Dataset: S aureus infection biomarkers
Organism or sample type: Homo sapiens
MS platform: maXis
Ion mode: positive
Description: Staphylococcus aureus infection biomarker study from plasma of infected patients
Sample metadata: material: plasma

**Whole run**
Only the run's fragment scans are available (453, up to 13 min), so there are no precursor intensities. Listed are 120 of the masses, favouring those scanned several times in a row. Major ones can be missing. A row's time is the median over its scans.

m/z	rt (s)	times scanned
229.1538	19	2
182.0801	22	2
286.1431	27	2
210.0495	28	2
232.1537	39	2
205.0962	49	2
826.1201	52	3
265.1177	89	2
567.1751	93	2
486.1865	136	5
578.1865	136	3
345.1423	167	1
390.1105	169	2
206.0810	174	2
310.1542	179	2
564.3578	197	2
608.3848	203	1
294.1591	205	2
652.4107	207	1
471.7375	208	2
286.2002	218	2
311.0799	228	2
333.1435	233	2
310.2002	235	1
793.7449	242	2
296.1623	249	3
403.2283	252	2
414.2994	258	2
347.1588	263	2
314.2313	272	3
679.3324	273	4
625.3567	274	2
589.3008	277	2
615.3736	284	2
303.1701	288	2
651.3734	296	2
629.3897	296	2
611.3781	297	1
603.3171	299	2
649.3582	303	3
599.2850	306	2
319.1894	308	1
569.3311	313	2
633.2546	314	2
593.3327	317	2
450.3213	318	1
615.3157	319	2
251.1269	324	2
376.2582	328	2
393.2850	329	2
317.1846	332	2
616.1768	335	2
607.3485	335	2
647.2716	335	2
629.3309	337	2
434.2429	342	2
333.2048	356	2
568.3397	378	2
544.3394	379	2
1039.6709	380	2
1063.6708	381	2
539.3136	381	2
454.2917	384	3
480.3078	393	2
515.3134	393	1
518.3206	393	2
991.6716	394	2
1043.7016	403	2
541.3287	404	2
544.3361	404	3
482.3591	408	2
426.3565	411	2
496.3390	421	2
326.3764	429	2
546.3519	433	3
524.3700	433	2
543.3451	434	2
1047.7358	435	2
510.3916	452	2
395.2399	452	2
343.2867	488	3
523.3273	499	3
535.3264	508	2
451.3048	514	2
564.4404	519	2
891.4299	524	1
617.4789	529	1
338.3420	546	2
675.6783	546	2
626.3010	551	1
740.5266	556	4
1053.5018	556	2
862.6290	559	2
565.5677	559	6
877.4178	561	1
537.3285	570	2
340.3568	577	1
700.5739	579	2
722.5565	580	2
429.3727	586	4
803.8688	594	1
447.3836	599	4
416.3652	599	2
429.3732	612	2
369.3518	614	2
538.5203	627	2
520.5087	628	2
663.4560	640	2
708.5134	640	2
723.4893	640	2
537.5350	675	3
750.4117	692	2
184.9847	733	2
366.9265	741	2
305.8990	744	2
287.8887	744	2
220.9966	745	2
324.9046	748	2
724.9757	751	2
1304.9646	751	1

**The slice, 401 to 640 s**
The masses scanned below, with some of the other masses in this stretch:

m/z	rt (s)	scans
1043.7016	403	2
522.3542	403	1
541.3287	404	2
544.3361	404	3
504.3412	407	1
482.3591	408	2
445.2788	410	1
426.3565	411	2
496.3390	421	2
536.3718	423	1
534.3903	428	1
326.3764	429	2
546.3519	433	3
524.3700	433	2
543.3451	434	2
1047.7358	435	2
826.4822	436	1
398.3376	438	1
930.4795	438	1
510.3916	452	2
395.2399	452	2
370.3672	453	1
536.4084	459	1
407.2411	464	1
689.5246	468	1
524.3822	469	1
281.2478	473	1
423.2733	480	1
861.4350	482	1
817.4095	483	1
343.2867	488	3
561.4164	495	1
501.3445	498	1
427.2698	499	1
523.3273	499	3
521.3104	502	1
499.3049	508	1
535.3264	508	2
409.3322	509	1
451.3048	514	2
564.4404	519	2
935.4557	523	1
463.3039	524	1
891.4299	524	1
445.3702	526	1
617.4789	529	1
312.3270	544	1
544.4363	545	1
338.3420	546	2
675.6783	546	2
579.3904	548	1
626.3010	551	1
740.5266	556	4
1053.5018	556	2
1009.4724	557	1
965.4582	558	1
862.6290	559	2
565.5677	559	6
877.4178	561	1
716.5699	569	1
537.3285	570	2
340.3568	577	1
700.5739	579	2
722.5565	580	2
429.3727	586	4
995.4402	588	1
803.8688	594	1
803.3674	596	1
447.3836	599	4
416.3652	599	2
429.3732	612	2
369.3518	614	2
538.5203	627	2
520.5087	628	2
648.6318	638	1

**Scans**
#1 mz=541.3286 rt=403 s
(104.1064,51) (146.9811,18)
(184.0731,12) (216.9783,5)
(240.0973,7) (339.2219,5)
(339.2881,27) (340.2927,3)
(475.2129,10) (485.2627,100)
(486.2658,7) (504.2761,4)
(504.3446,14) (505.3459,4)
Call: Mass differences fit C4H8 to 485.2627. Small ions: 104.1064 C5H14NO+. Formula: undetermined. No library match.

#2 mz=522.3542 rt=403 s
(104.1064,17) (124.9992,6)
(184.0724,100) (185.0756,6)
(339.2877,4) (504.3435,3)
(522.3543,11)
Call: LPC 18:1, C26H52NO7P, [M+H]+; lysophosphatidylcholine by its class-specific fragments.
Peak assignments: m/z 522.3543 C26H53NO7P+ precursor; m/z 184.0724 C5H15NO4P+; m/z 124.9992 C2H6O4P+; m/z 104.1064 C5H14NO+

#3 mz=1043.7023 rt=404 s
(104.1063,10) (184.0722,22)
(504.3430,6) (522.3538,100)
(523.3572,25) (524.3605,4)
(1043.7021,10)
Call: Elutes with scan 2, and the two masses fit one molecule, C26H52NO7P, as [M+H]+ there and [2M+H]+ here. That would make the ion C52H105N2O14P2+.

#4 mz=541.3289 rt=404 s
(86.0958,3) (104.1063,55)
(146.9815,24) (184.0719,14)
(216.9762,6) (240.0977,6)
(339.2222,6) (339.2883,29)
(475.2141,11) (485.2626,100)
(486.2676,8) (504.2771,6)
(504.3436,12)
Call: Mass differences fit C4H8 to 485.2626. Small ions: 104.1063 C5H14NO+. Formula: undetermined. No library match.

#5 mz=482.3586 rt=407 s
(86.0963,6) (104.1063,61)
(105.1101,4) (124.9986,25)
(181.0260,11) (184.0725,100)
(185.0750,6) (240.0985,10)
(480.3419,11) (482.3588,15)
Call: Tentative: LPC O-16:0 (C24H52NO6P, [M+H]+). (ether lysophosphatidylcholine).
Peak assignments: m/z 482.3588 C24H53NO6P+ precursor; m/z 240.0985 C8H19NO5P+; m/z 184.0725 C5H15NO4P+; m/z 124.9986 C2H6O4P+; m/z 104.1063 C5H14NO+

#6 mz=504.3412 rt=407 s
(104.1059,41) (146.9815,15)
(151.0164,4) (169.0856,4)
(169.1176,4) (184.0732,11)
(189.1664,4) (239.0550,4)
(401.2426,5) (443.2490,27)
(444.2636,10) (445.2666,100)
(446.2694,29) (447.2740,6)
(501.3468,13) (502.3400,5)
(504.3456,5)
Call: Comes out with scan 5, and together they fit one molecule, C24H52NO6P, as [M+H]+ there and [M+Na]+ here. A weak lead: LPC O-16:0, C24H52NO6P, [M+Na]+. (p = 0.61).
Peak assignments: m/z 445.2666 C21H43NaO6P+ (C3H9N lost); m/z 401.2426 C19H39NaO5P+ (C5H13NO lost); m/z 146.9815 C2H5NaO4P+; m/z 104.1059 C5H14NO+

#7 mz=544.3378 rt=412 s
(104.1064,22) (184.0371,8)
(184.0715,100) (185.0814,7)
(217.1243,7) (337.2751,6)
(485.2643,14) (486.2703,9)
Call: Appears at about the same time as scan 2, and the two masses fit one molecule, C26H52NO7P, as [M+H]+ there and [M+Na]+ here. Without that clue: Probably LPC 20:4, C28H50NO7P, as [M+H]+. (p = 0.87).
Peak assignments: m/z 485.2643 C25H42O7P+ (C3H9N lost); m/z 337.2751 C21H37O3+; m/z 185.0814 C9H13O4+; m/z 184.0715 C5H15NO4P+; m/z 104.1064 C5H14NO+

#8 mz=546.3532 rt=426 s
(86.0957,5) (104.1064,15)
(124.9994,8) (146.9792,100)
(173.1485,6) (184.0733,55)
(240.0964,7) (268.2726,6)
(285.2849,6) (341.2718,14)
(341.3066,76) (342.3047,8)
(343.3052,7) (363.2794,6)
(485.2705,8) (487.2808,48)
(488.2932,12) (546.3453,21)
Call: Probably LPC 18:0, C26H54NO7P, as [M+Na]+. (p = 0.76).
Peak assignments: m/z 546.3453 C26H54NNaO7P+ precursor; m/z 487.2808 C23H45NaO7P+ (C3H9N lost); m/z 104.1064 C5H14NO+; m/z 86.0957 C5H12N+

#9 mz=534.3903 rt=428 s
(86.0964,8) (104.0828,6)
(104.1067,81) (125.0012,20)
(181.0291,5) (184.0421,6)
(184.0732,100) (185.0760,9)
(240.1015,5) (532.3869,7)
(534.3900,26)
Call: Likely formula C28H56NO6P ([M+H]+, ion C28H57NO6P+). (p = 0.95). Likely class: Glycerophospholipids.
Peak assignments: m/z 104.1067 C5H14NO+; m/z 86.0964 C5H12N+

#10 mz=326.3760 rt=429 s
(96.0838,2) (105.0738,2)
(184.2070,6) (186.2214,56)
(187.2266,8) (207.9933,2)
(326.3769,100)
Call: [M]+ of C22H48N; a weak lead is Didecyl-dimethylammonium, CCCCCCCCCC[N+](C)(C)CCCCCCCCCC or something close to it. (p = 0.63). Likely class: Organonitrogen compounds. A better scan would help confirm this.
Peak assignments: m/z 326.3769 C22H48N+ precursor; m/z 186.2214 C12H28N+ (C10H20 lost)

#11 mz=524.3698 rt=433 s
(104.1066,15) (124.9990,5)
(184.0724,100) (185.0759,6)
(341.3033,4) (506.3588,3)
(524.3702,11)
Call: Comes out with scan 8, and together they fit one molecule, C26H54NO7P, as [M+Na]+ there and [M+H]+ here. [M+H]+ of LPC 18:0, C26H54NO7P (rule-based lipid annotation).
Peak assignments: m/z 524.3702 C26H55NO7P+ precursor; m/z 184.0724 C5H15NO4P+; m/z 124.9990 C2H6O4P+; m/z 104.1066 C5H14NO+

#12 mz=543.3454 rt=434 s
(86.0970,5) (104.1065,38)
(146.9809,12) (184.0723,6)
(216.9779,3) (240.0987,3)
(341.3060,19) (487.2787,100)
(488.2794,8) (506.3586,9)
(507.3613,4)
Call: Mass differences fit C4H8 to 487.2787. Small ions: 104.1065 C5H14NO+, 86.0970 C5H12N+. Formula: undetermined. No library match.

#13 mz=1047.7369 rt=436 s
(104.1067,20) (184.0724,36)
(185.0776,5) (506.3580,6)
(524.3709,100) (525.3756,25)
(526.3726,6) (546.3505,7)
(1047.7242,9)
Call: Elutes with scan 8, and the two masses fit one molecule, C26H54NO7P, as [M+Na]+ there and [2M+H]+ here. So this ion is probably C52H109N2O14P2+.

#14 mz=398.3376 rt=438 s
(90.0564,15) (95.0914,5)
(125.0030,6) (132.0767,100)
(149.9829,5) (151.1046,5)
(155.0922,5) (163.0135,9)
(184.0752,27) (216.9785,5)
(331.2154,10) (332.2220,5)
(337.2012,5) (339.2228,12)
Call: Formula candidates: C22H44N3O3+, score 0.12. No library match.

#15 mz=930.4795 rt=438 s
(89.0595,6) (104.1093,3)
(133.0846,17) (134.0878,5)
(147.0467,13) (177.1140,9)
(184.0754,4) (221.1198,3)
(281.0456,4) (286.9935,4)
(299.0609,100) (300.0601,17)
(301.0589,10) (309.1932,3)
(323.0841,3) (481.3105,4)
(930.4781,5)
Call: Likely siloxane background ion. (p = 0.95)

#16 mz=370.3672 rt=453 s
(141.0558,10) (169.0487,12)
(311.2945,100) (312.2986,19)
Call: [M]+ of C23H48NO2; probably Choline stearate, CCCCCCCCCCCCCCCCCC(=O)OCC[N+](C)(C)C or a near isomer. (p = 0.77). Likely class: Organonitrogen compounds.
Peak assignments: m/z 311.2945 C20H39O2+ (C3H9N lost)

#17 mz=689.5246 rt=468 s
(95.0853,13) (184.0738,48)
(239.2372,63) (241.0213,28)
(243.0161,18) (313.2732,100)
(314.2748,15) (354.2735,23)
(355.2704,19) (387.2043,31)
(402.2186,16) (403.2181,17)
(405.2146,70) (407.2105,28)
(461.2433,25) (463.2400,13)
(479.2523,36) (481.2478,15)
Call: Best ion formula, uncertain: C37H74N2O7P+. A better scan would help confirm this. (p = 0.71).
Peak assignments: m/z 405.2146 C18H34N2O6P+; m/z 354.2735 C17H41NO4P+; m/z 239.2372 C16H31O+; m/z 95.0853 C7H11+

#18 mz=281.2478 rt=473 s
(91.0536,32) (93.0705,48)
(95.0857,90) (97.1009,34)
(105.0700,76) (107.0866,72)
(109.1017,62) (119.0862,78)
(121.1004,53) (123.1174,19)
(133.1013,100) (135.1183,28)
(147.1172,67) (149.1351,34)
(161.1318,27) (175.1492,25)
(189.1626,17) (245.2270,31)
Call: Likely formula C18H32O2 ([M+H]+, ion C18H33O2+). (p = 0.74).
Peak assignments: m/z 245.2270 C18H29+ (2 H2O lost); m/z 147.1172 C11H15+; m/z 133.1013 C10H13+; m/z 123.1174 C9H15+ (C9H18O2 lost); m/z 121.1004 C9H13+ (C9H20O2 lost); m/z 119.0862 C9H11+; m/z 109.1017 C8H13+ (C10H20O2 lost); m/z 105.0700 C8H9+; m/z 97.1009 C7H13+ (C11H20O2 lost); m/z 95.0857 C7H11+ (C11H22O2 lost); m/z 93.0705 C7H9+ (C11H24O2 lost); m/z 91.0536 C7H7+

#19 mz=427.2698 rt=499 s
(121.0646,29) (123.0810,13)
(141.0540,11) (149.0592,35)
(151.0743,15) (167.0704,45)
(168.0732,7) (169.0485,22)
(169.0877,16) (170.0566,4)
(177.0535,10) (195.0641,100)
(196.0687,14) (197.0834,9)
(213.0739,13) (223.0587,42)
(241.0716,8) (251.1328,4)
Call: Best ion formula, uncertain: C23H39O7+. (p = 0.69).
Peak assignments: m/z 241.0716 C11H13O6+ (C12H26O lost); m/z 223.0587 C11H11O5+; m/z 213.0739 C10H13O5+; m/z 195.0641 C10H11O4+; m/z 177.0535 C10H9O3+; m/z 169.0485 C8H9O4+; m/z 167.0704 C9H11O3+; m/z 151.0743 C9H11O2+; m/z 149.0592 C9H9O2+; m/z 141.0540 C7H9O3+; m/z 123.0810 C8H11O+; m/z 121.0646 C8H9O+

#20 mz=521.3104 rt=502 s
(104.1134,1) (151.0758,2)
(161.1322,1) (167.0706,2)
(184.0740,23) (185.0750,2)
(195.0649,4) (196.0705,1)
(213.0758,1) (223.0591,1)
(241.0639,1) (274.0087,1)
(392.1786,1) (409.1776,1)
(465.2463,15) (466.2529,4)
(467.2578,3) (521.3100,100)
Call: Mass differences fit C4H8 to 465.2463. Small ions: 161.1322 C12H17+. Formula: undetermined. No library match.

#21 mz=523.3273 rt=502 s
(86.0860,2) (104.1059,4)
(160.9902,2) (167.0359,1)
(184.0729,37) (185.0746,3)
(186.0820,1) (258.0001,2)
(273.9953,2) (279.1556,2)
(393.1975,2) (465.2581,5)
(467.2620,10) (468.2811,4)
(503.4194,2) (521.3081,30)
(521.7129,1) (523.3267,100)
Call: Mass differences fit C4H8 to 467.2620. Small ions: 104.1059 C5H14NO+. Formula: undetermined. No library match.

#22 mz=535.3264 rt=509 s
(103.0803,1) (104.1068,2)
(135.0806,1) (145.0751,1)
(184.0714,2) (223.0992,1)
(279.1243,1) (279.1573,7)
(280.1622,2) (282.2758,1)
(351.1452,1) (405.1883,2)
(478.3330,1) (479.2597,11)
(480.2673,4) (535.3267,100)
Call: Best ion formula, uncertain: C28H48NaO8+. This ion alone may not settle the call. (p = 0.69).
Peak assignments: m/z 535.3267 C28H48NaO8+ precursor; m/z 479.2597 C24H40NaO8+ (C4H8 lost); m/z 405.1883 C20H30NaO7+ (C8H18O lost); m/z 135.0806 C9H11O+

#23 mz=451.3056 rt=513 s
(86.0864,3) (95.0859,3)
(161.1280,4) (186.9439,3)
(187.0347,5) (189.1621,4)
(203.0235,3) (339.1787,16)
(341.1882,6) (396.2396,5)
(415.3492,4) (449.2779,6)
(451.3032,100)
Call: Best ion formula, uncertain: C24H44NaO6+. A better scan would help confirm this. (p = 0.69).
Peak assignments: m/z 451.3032 C24H44NaO6+ precursor; m/z 339.1787 C16H28NaO6+ (C8H16 lost); m/z 95.0859 C7H11+

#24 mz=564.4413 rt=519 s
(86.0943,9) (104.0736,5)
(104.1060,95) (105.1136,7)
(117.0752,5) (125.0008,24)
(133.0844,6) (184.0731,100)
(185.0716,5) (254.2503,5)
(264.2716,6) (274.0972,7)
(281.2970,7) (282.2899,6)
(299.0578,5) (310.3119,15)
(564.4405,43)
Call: A weak lead: LPC O-22:1, C30H62NO6P, [M+H]+. (p = 0.91).
Peak assignments: m/z 564.4405 C30H63NO6P+ precursor; m/z 310.3119 C20H40NO+; m/z 184.0731 C5H15NO4P+; m/z 104.1060 C5H14NO+

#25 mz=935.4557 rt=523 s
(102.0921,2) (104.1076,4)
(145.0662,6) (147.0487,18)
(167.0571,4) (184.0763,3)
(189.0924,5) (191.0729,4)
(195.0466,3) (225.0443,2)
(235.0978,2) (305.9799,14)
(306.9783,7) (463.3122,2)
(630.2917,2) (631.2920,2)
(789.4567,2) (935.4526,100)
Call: Small ions: 104.1076 C5H14NO+, 102.0921 C5H12NO+. Formula: undetermined. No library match.

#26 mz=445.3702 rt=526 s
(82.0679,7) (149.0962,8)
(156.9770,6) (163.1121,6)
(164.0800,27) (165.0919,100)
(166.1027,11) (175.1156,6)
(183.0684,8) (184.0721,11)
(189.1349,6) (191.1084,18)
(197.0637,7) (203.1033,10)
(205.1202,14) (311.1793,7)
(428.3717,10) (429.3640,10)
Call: Best ion formula, uncertain: C29H49O3+. A better scan would help confirm this.

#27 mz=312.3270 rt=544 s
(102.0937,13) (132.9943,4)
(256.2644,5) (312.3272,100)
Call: Best ion formula, uncertain: C20H42NO+. A better scan would help confirm this.

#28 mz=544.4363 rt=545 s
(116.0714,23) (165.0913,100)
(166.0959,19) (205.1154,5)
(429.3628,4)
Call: Likely formula C34H57NO4 ([M+H]+, ion C34H58NO4+). (p = 0.87). Likely class: Prenol lipids.
Peak assignments: m/z 165.0913 C10H13O2+; m/z 116.0714 C5H10NO2+

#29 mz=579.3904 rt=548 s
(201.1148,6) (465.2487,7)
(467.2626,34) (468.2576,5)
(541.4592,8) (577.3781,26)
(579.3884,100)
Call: Formula candidates: C30H61O6P2+, score 0.09. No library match.

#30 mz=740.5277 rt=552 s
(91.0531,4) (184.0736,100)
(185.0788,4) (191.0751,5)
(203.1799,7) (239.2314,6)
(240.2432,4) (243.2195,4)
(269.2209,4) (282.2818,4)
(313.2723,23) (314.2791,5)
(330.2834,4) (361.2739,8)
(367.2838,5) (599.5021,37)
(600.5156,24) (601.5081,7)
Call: Best ion formula, uncertain: C41H75NO8P+. (p = 0.90). Likely class: Glycerophospholipids. A better scan would help confirm this.
Peak assignments: m/z 599.5021 C39H67O4+ (C2H8NO4P lost); m/z 367.2838 C22H39O4+; m/z 361.2739 C23H37O3+; m/z 313.2723 C19H37O3+; m/z 203.1799 C15H23+

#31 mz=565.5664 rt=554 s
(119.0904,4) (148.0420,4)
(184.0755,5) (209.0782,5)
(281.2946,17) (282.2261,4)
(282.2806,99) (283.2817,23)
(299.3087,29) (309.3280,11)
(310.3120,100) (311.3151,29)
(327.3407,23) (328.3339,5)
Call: Ion formula C36H73N2O2+; adduct and structure open. A better scan would help confirm this.

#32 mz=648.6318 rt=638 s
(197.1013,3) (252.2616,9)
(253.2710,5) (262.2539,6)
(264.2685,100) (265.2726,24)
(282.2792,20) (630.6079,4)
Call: A weak lead: Cer 42:2;O2, C42H81NO3, [M+H]+. (p = 0.61).
Peak assignments: m/z 282.2792 C18H36NO+; m/z 264.2685 C18H34N+; m/z 262.2539 C18H32N+

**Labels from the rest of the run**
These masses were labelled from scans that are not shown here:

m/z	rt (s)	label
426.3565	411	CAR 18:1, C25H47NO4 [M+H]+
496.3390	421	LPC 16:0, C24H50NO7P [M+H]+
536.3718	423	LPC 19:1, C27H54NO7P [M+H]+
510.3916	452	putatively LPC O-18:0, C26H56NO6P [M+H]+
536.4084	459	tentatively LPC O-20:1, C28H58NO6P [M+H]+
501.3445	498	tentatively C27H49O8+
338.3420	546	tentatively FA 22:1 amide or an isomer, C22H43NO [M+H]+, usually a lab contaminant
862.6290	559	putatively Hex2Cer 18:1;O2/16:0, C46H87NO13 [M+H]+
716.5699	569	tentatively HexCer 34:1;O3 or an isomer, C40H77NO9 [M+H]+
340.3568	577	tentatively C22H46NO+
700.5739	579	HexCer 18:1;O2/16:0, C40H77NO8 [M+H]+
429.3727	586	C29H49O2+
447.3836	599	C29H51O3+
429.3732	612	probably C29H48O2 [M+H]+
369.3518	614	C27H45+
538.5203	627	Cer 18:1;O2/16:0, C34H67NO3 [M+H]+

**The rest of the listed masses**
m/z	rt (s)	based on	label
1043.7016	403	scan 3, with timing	probably [2M+H]+ of the molecule that gives 522.3542 (LPC 18:1)
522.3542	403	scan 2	LPC 18:1, C26H52NO7P [M+H]+
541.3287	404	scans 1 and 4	no label
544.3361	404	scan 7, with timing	likely LPC 20:4, C28H50NO7P [M+H]+, though it may just be [M+Na]+ of the molecule that gives 522.3542 (LPC 18:1)
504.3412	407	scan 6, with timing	probably [M+Na]+ of the molecule that gives 482.3591 (tentatively LPC O-16:0 or an isomer)
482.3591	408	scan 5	tentatively LPC O-16:0 or an isomer, C24H52NO6P [M+H]+
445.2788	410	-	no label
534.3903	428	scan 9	probably C28H56NO6P [M+H]+
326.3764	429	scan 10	tentatively Didecyl-dimethylammonium or an isomer, C22H48N [M]+, usually a lab contaminant
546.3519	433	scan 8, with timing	probably [M+Na]+ of the molecule that gives 524.3700 (LPC 18:0)
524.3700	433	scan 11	LPC 18:0, C26H54NO7P [M+H]+
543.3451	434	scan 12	no label
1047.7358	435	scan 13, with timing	probably [2M+H]+ of the molecule that gives 524.3700 (LPC 18:0)
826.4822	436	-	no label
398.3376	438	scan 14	no label
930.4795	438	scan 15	probably a siloxane background ion
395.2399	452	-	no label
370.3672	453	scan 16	likely Choline stearate or an isomer, C23H48NO2 [M]+
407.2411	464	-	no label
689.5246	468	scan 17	tentatively C37H74N2O7P+
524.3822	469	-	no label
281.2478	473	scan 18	probably C18H32O2 [M+H]+
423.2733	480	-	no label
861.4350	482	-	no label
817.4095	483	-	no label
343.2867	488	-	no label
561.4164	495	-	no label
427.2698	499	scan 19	tentatively C23H39O7+
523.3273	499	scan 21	no label
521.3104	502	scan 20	no label
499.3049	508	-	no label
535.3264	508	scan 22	tentatively C28H48NaO8+
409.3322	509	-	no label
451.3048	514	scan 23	tentatively C24H44NaO6+
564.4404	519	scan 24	tentatively LPC O-22:1, C30H62NO6P [M+H]+
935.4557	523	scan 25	no label
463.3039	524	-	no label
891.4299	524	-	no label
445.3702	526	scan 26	tentatively C29H49O3+
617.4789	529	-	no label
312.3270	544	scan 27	tentatively C20H42NO+
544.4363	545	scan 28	probably C34H57NO4 [M+H]+
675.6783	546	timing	probably [2M+H]+ of the molecule that gives 338.3420 (tentatively FA 22:1 amide or an isomer), usually a lab contaminant
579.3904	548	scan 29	no label
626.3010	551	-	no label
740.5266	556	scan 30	tentatively C41H75NO8P+
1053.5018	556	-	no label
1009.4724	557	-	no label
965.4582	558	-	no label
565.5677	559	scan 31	probably C36H73N2O2+
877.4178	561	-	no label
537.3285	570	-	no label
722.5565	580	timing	probably [M+Na]+ of the molecule that gives 700.5739 (HexCer 18:1;O2/16:0)
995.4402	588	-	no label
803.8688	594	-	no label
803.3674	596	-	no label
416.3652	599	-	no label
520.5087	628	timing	probably [M+H-H2O]+ of the molecule that gives 538.5203 (Cer 18:1;O2/16:0)
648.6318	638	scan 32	tentatively Cer 42:2;O2, C42H81NO3 [M+H]+

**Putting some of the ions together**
- At 403 s, 2 masses probably come from one molecule, LPC 18:1 (C26H52NO7P): 522.3542 [M+H]+ and 1043.7016 [2M+H]+.
- At 408 s, 2 masses probably come from one molecule, tentatively LPC O-16:0 or an isomer (C24H52NO6P): 482.3591 [M+H]+ and 504.3412 [M+Na]+.
- At 433 s, 3 masses probably come from one molecule, LPC 18:0 (C26H54NO7P): 524.3700 [M+H]+, 546.3519 [M+Na]+ and 1047.7358 [2M+H]+.
- At 546 s, 2 masses probably come from one molecule, tentatively FA 22:1 amide or an isomer (C22H43NO), usually a lab contaminant: 338.3420 [M+H]+ and 675.6783 [2M+H]+.
- At 579 s, 2 masses probably come from one molecule, HexCer 18:1;O2/16:0 (C40H77NO8): 700.5739 [M+H]+ and 722.5565 [M+Na]+.
- At 627 s, 2 masses probably come from one molecule, Cer 18:1;O2/16:0 (C34H67NO3): 538.5203 [M+H]+ and 520.5087 [M+H-H2O]+.